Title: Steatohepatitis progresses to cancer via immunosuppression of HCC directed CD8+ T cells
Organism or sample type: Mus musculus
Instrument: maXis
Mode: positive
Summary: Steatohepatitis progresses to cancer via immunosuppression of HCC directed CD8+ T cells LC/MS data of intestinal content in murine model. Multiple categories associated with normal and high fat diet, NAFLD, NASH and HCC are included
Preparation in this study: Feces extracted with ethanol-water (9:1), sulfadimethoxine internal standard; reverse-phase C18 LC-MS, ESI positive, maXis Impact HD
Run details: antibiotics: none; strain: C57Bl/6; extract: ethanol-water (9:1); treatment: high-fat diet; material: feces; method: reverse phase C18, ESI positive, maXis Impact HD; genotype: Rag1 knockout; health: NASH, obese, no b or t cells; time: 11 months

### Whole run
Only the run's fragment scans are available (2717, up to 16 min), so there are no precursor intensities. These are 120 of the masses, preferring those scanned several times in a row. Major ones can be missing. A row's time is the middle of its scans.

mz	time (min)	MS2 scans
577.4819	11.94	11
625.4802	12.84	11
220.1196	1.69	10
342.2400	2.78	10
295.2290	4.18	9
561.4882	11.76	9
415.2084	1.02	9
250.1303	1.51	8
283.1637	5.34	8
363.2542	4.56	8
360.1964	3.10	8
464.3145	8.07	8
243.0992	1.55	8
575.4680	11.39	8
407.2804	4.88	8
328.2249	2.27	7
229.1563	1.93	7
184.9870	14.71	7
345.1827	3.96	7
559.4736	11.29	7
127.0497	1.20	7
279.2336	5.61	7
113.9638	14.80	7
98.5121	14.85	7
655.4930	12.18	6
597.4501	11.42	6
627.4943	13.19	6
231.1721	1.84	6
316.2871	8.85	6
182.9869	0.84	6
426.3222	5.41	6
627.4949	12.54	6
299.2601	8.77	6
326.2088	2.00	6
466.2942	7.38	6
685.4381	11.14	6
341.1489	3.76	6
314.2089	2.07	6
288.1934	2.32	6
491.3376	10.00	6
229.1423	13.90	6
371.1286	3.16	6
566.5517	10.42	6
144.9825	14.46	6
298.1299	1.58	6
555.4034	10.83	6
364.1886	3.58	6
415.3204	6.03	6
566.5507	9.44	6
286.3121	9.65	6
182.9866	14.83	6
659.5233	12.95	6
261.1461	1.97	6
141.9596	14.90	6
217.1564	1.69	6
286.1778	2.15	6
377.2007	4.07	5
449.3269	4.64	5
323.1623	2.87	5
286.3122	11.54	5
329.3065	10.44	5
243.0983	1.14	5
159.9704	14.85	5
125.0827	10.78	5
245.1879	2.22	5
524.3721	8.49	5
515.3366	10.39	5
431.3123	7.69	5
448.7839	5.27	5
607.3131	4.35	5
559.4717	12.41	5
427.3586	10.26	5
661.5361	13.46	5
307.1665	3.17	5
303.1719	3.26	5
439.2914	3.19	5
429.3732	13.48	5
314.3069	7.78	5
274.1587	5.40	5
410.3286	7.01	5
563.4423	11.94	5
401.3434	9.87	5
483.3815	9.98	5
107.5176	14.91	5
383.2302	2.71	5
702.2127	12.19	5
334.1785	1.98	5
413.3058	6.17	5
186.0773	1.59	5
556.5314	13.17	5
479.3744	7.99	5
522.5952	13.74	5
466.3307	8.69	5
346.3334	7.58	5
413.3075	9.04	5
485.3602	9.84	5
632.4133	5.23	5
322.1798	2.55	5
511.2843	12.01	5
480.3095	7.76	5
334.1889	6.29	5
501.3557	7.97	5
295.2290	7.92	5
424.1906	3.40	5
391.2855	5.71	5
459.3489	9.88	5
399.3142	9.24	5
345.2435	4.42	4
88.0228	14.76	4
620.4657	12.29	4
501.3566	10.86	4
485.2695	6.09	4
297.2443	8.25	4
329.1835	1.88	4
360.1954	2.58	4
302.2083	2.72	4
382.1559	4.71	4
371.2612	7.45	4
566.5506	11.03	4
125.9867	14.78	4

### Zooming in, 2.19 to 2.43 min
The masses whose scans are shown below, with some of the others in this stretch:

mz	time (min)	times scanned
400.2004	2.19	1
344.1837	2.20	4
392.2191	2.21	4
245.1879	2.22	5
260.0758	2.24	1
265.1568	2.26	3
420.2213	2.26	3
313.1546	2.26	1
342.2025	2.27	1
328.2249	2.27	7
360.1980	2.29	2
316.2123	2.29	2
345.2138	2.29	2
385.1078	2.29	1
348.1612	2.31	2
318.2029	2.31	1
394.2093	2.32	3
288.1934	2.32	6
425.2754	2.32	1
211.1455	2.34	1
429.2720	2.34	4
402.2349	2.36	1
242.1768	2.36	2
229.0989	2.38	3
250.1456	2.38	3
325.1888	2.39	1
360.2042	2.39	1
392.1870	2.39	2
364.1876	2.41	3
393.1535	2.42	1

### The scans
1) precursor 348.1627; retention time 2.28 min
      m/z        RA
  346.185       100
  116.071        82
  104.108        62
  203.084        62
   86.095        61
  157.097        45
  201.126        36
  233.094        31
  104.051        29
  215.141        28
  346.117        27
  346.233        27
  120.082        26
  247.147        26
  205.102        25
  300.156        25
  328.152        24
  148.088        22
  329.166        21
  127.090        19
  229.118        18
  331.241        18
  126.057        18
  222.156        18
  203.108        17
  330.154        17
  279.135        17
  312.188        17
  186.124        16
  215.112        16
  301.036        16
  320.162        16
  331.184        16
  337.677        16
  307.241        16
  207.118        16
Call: Neutral losses: H2O to 330.154, HCl to 312.188. By mass alone: 126.057 C6H8NO2+, 116.071 C5H10NO2+, 104.108 C5H14NO+, 86.095 C5H12N+.

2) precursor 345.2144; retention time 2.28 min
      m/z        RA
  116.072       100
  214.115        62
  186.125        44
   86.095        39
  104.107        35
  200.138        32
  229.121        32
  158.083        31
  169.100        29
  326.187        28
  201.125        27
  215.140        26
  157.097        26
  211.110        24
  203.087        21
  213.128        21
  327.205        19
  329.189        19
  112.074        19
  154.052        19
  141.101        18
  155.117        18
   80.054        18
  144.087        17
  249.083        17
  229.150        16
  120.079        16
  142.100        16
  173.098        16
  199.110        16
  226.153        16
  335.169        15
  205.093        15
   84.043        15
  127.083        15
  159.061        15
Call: C15H29N4O5+; most likely C15H28N4O5 as [M+H]+. No structure assigned. A better scan would help confirm this. Confidence 0.89.
Peaks:
86.095 C5H12N+
104.107 C5H14NO+
116.072 C5H10NO2+
120.079 C8H10N+
141.101 C7H13N2O+
155.117 C8H15N2O+
157.097 C7H13N2O2+
158.083 C7H12NO3+
169.100 C13H13+
173.098 C12H13O+
200.138 C9H18N3O2+
201.125 C9H17N2O3+
205.093 C6H13N4O4+
215.140 C10H19N2O3+
226.153 C11H20N3O2+
327.205 C15H27N4O4+ (loss of H2O)
Chance of each structure for C15H28N4O5 [M+H]+:
Asn-Val-Ile, CCC(C)C(NC(=O)C(NC(=O)C(N)CC(N)=O)C(C)C)C(=O)O: 0.06
Val-Asn-Leu, CC(C)CC(NC(=O)C(CC(N)=O)NC(=O)C(N)C(C)C)C(=O)O: 0.04
Asn-Val-Leu, CC(C)CC(NC(=O)C(NC(=O)C(N)CC(N)=O)C(C)C)C(=O)O: 0.03
not listed: 0.87

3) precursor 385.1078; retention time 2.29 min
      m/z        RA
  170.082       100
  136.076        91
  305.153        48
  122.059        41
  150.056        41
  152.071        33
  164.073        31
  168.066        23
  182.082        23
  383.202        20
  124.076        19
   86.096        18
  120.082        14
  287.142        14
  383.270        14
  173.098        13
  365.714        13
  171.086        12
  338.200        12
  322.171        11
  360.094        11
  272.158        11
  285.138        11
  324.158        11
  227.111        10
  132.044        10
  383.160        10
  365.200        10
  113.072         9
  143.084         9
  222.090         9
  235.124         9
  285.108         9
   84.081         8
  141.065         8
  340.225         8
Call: Neutral losses: SO3 to 305.153. By mass alone: 113.072 C5H9N2O+, 86.096 C5H12N+, 84.081 C5H10N+.

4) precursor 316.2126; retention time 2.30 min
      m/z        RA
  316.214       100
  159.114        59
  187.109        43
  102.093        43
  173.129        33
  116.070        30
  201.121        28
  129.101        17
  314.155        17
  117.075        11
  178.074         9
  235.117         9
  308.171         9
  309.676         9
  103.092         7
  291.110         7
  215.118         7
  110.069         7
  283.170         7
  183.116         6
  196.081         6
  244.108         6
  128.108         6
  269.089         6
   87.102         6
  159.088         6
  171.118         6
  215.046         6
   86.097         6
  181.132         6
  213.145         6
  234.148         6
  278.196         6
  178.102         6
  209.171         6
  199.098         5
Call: Tentative composition C16H30NO5+. A better scan would help confirm this.

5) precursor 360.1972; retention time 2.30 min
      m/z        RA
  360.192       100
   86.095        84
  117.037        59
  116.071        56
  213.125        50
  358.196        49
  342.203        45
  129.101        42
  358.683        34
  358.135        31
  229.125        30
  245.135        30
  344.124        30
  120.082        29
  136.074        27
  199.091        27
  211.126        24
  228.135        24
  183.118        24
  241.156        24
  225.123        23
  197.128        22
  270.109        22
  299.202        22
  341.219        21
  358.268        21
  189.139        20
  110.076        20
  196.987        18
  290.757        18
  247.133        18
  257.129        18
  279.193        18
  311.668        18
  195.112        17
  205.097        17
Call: By mass alone: 116.071 C5H10NO2+, 86.095 C5H12N+.

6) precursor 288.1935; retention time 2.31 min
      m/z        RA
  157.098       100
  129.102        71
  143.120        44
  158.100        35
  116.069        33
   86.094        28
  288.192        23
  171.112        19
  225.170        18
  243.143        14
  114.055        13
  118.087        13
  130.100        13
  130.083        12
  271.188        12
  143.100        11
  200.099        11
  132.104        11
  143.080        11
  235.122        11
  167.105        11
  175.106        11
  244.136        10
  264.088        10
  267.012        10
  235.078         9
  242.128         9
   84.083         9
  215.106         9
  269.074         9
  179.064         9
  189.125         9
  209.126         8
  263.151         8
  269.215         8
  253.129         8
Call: C13H26N3O4+; most likely C13H25N3O4 as [M+H]+. No structure assigned. A better scan would help confirm this. Confidence 0.73.
Peaks:
114.055 C5H8NO2+
116.069 C5H10NO2+
118.087 C5H12NO2+
129.102 C6H13N2O+
143.080 C6H11N2O2+
157.098 C7H13N2O2+
167.105 C10H15O2+
171.112 C8H15N2O2+
288.192 precursor
Chance of each structure for C13H25N3O4 [M+H]+:
Gly-Ile-Val, CCC(C)C(NC(=O)CN)C(=O)NC(C(=O)O)C(C)C: 0.12
Val-Gly-Ile, CCC(C)C(NC(=O)CNC(=O)C(N)C(C)C)C(=O)O: 0.07
Gly-Val-Ile, CCC(C)C(NC(=O)C(NC(=O)CN)C(C)C)C(=O)O: 0.04
Ile-Gly-Val, CCC(C)C(N)C(=O)NCC(=O)NC(C(=O)O)C(C)C: 0.03
Val-Gly-Leu, CC(C)CC(NC(=O)CNC(=O)C(N)C(C)C)C(=O)O: 0.03
not listed: 0.71

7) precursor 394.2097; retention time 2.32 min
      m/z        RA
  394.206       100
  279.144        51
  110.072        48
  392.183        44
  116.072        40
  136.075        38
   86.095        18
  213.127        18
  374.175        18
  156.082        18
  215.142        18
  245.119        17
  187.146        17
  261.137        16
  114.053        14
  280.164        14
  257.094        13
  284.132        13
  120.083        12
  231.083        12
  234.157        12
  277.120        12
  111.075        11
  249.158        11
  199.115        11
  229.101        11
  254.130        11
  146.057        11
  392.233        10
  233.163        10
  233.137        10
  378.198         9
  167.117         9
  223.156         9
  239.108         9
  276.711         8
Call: Tentative composition C18H28N5O5+. A better scan would help confirm this. Confidence 0.73.
Peaks:
86.095 C5H12N+
110.072 C5H8N3+
116.072 C5H10NO2+
136.075 C8H10NO+
156.082 C11H10N+
167.117 C9H15N2O+
187.146 C9H19N2O2+
213.127 C15H17O+
215.142 C15H19O+
234.157 C8H20N5O3+
245.119 C15H17O3+
254.130 C15H16N3O+
261.137 C13H17N4O2+
277.120 C14H17N2O4+
279.144 C13H19N4O3+
394.206 precursor

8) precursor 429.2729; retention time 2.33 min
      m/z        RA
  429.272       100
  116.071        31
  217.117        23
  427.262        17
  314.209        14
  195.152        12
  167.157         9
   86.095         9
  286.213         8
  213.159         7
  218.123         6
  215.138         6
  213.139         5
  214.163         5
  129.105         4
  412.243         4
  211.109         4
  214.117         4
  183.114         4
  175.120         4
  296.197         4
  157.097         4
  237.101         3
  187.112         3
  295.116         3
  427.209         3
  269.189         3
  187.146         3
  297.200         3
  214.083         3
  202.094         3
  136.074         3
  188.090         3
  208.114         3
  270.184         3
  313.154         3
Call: C20H37N4O6+; most likely C20H36N4O6 as [M+H]+. No structure assigned. A better scan would help confirm this. Confidence 0.80.
Peaks:
86.095 C5H12N+
116.071 C5H10NO2+
157.097 C7H13N2O2+
175.120 C6H15N4O2+
183.114 C9H15N2O2+
187.112 C13H15O+
187.146 C9H19N2O2+
211.109 C10H15N2O3+
213.139 C14H17N2+
213.159 C11H21N2O2+
214.117 C9H16N3O3+
215.138 C10H19N2O3+
217.117 C9H17N2O4+
286.213 C14H28N3O3+
296.197 C15H26N3O3+
297.200 C12H29N2O6+
313.154 C13H21N4O5+
314.209 C15H28N3O4+
412.243 C20H34N3O6+ (loss of NH3)
429.272 precursor

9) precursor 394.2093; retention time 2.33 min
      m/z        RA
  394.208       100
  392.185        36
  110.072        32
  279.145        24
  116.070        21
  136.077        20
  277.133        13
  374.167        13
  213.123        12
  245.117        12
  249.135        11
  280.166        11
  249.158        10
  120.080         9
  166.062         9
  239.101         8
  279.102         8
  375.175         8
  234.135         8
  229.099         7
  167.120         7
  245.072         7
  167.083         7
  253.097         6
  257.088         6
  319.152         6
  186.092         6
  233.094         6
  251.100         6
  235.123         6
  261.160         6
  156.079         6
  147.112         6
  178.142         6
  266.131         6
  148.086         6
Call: Tentative composition C18H28N5O5+. A better scan would help confirm this. Confidence 0.75.
Peaks:
110.072 C5H8N3+
116.070 C5H10NO2+
120.080 C8H10N+
136.077 C8H10NO+
148.086 C8H10N3+
166.062 C7H8N3O2+
167.083 C8H11N2O2+
186.092 C12H12NO+
213.123 C10H17N2O3+
229.099 C13H13N2O2+
235.123 C16H15N2+
245.117 C15H17O3+
249.135 C12H17N4O2+
251.100 C12H15N2O4+
253.097 C15H13N2O2+
257.088 C9H13N4O5+
261.160 C15H21N2O2+
266.131 C16H16N3O+
279.145 C13H19N4O3+
280.166 C14H22N3O3+
394.208 precursor

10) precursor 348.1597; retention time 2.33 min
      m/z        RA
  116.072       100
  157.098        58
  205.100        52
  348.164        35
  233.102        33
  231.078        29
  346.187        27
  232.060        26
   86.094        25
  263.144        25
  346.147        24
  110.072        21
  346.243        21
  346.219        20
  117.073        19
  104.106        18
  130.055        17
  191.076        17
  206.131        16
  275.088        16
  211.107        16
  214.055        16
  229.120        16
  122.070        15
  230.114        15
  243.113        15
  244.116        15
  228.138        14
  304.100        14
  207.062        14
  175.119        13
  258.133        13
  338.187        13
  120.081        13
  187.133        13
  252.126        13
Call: By mass alone: 120.081 C8H10N+, 104.106 C5H14NO+.

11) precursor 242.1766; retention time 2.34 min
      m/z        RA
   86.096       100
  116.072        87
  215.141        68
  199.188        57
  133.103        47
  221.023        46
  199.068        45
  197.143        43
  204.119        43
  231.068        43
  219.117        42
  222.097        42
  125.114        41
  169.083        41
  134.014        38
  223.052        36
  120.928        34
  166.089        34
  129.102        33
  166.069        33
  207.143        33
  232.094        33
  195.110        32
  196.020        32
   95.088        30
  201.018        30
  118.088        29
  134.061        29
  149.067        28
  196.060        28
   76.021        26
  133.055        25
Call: By mass alone: 118.088 C5H12NO2+, 116.072 C5H10NO2+, 86.096 C5H12N+.

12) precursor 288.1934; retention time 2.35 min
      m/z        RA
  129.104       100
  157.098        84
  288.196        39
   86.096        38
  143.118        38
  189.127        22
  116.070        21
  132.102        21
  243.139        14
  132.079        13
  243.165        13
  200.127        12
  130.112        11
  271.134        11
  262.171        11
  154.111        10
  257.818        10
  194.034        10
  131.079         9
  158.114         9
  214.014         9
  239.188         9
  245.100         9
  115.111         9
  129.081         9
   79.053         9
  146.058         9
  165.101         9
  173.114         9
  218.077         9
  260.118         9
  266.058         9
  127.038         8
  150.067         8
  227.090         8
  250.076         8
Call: C13H26N3O4+; most likely C13H25N3O4 as [M+H]+. No structure assigned. A better scan would help confirm this. Confidence 0.72.
Peaks:
79.053 C6H7+
86.096 C5H12N+
115.111 C7H15O+
116.070 C5H10NO2+
129.104 C6H13N2O+
132.079 C9H10N+
132.102 C6H14NO2+
143.118 C7H15N2O+
150.067 C7H8N3O+
157.098 C7H13N2O2+
200.127 C10H18NO3+ (loss of C3H8N2O)
Chance of each structure for C13H25N3O4 [M+H]+:
Gly-Ile-Val, CCC(C)C(NC(=O)CN)C(=O)NC(C(=O)O)C(C)C: 0.12
Val-Gly-Ile, CCC(C)C(NC(=O)CNC(=O)C(N)C(C)C)C(=O)O: 0.07
Gly-Val-Ile, CCC(C)C(NC(=O)C(NC(=O)CN)C(C)C)C(=O)O: 0.04
Ile-Gly-Val, CCC(C)C(N)C(=O)NCC(=O)NC(C(=O)O)C(C)C: 0.03
Val-Gly-Leu, CC(C)CC(NC(=O)CNC(=O)C(N)C(C)C)C(=O)O: 0.03
not listed: 0.71

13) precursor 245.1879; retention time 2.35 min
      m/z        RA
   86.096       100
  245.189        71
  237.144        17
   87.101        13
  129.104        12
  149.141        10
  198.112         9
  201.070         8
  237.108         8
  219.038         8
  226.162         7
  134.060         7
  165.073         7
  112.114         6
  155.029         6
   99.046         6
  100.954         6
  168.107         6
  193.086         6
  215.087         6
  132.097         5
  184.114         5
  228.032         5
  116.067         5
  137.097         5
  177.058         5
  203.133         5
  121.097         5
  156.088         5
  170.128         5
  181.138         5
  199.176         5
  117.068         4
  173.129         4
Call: [M+H]+ of C12H24N2O3; a weak lead is Leucylleucine, CC(C)CC(N)C(=O)NC(CC(C)C)C(=O)O or something close to it. Confidence 0.56. Class: Carboxylic acids and derivatives.
Peaks:
86.096 C5H12N+
112.114 C7H14N+
121.097 C4H13N2O2+
134.060 C8H8NO+
137.097 C9H13O+
173.129 C8H17N2O2+ (loss of C4H8O)
245.189 precursor
Chance of each structure for C12H24N2O3 [M+H]+:
Leucylleucine, CC(C)CC(N)C(=O)NC(CC(C)C)C(=O)O: 0.10
H-Leu-Ile-OH, CCC(C)C(NC(=O)C(N)CC(C)C)C(=O)O: 0.06
not listed: 0.84

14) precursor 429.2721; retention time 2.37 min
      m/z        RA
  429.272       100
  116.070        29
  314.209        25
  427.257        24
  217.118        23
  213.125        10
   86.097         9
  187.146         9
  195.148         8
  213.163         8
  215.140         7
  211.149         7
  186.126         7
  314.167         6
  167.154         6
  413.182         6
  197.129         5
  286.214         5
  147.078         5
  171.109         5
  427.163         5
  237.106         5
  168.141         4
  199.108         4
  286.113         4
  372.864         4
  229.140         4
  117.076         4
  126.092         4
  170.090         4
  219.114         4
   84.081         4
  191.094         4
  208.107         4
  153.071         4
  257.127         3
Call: C20H37N4O6+; most likely C20H36N4O6 as [M+H]+. No structure assigned. A better scan would help confirm this. Confidence 0.80.
Peaks:
84.081 C5H10N+
86.097 C5H12N+
116.070 C5H10NO2+
126.092 C7H12NO+
153.071 C12H9+
167.154 C10H19N2+
186.126 C13H16N+
187.146 C9H19N2O2+
195.148 C11H19N2O+
197.129 C10H17N2O2+
199.108 C9H15N2O3+
208.107 C10H14N3O2+
211.149 C16H19+
213.163 C16H21+
215.140 C10H19N2O3+
217.118 C9H17N2O4+
219.114 C12H15N2O2+
237.106 C8H17N2O6+
257.127 C10H17N4O4+
314.209 C15H28N3O4+
429.272 precursor

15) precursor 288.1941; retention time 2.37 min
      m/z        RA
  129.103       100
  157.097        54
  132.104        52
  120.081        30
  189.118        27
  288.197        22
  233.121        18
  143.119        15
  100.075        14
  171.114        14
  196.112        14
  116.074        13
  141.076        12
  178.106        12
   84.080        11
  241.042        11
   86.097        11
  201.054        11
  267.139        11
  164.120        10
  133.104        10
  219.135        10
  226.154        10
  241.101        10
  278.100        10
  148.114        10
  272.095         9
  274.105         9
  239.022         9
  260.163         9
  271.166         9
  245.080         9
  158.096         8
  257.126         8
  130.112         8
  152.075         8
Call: C13H26N3O4+; most likely C13H25N3O4 as [M+H]+. No structure assigned. A better scan would help confirm this. Confidence 0.72.
Peaks:
84.080 C5H10N+
86.097 C5H12N+
100.075 C5H10NO+
120.081 C8H10N+
129.103 C6H13N2O+
143.119 C7H15N2O+
148.114 C10H14N+
157.097 C7H13N2O2+
158.096 C11H12N+
171.114 C8H15N2O2+
178.106 C7H16NO4+
219.135 C9H19N2O4+ (loss of C4H7N)
226.154 C11H20N3O2+ (loss of C2H6O2)
260.163 C11H22N3O4+ (loss of C2H4)
271.166 C13H23N2O4+ (loss of NH3)
Chance of each structure for C13H25N3O4 [M+H]+:
Gly-Ile-Val, CCC(C)C(NC(=O)CN)C(=O)NC(C(=O)O)C(C)C: 0.12
Val-Gly-Ile, CCC(C)C(NC(=O)CNC(=O)C(N)C(C)C)C(=O)O: 0.07
Gly-Val-Ile, CCC(C)C(NC(=O)C(NC(=O)CN)C(C)C)C(=O)O: 0.04
Ile-Gly-Val, CCC(C)C(N)C(=O)NCC(=O)NC(C(=O)O)C(C)C: 0.03
Val-Gly-Leu, CC(C)CC(NC(=O)CNC(=O)C(N)C(C)C)C(=O)O: 0.03
not listed: 0.71

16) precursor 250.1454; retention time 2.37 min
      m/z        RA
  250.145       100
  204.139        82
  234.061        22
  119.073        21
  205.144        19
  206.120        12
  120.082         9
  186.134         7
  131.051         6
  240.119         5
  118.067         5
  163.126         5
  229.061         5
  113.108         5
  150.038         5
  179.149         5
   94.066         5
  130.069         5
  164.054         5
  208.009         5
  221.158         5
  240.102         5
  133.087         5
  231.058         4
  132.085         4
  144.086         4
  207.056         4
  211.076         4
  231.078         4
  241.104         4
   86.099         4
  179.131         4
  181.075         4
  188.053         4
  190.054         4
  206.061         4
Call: Tentative composition C14H20NO3+. Confidence 0.76.
Peaks:
94.066 C6H8N+
118.067 C8H8N+
120.082 C8H10N+
131.051 C9H7O+
204.139 C13H18NO+ (loss of CH2O2)
250.145 precursor

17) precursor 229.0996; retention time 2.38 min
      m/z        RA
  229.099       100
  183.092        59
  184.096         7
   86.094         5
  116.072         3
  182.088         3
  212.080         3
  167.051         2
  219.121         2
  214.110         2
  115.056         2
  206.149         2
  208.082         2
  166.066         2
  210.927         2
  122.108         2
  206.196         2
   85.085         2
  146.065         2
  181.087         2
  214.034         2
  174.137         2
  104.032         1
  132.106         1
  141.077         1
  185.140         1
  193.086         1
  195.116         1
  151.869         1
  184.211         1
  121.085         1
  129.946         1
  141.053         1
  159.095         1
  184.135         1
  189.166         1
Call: Tentatively CC1=NC(C(=O)O)Cc2c1[nH]c1ccccc21 (C13H12N2O2, [M+H]+). A better scan would help confirm this. Confidence 0.55.
Peaks:
183.092 C12H11N2+ (loss of CH2O2)
229.099 precursor
Chance of each structure for C13H12N2O2 [M+H]+:
CC1=NC(C(=O)O)Cc2c1[nH]c1ccccc21: 0.55
not listed: 0.45

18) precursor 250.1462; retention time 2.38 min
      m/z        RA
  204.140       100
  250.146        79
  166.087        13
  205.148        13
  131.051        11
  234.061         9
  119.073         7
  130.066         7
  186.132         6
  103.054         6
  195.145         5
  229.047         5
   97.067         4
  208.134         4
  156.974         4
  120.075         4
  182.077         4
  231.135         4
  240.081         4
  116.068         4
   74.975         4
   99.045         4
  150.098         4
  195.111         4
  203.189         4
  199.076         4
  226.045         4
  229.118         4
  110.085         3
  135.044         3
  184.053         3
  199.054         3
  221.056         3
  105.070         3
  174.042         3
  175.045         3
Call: Tentative composition C14H20NO3+. A better scan would help confirm this.

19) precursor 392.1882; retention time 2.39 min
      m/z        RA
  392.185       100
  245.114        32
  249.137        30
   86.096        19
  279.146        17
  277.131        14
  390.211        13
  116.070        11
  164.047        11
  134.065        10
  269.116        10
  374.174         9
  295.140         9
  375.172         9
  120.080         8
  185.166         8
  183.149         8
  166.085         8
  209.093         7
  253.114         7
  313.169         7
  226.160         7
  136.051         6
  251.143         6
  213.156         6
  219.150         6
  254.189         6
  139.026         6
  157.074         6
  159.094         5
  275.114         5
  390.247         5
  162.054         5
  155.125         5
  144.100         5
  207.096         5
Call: By mass alone: 116.070 C5H10NO2+, 86.096 C5H12N+.

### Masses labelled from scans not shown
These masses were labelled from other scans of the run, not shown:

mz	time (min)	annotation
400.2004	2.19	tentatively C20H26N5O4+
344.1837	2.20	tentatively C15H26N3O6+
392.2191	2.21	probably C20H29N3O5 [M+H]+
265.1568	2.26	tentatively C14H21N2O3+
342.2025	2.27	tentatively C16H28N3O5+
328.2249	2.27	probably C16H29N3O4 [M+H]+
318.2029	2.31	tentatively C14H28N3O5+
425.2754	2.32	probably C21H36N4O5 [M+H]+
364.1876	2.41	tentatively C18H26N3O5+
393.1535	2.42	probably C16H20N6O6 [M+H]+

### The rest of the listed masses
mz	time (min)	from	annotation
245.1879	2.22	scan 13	tentatively Leucylleucine or an isomer, C12H24N2O3 [M+H]+
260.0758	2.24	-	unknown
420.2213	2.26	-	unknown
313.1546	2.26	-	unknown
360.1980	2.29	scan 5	unknown
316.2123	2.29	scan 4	tentatively C16H30NO5+
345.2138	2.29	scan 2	probably C15H28N4O5 [M+H]+
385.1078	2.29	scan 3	unknown
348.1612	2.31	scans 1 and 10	unknown
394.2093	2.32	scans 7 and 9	tentatively C18H28N5O5+
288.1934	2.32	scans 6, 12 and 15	probably C13H25N3O4 [M+H]+
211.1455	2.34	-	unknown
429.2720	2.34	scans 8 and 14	probably C20H36N4O6 [M+H]+
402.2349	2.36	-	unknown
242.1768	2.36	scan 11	unknown
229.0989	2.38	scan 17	tentatively CC1=NC(C(=O)O)Cc2c1[nH]c1ccccc21, C13H12N2O2 [M+H]+
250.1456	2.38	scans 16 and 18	tentatively C14H20NO3+
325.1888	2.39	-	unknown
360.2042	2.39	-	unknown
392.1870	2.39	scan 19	unknown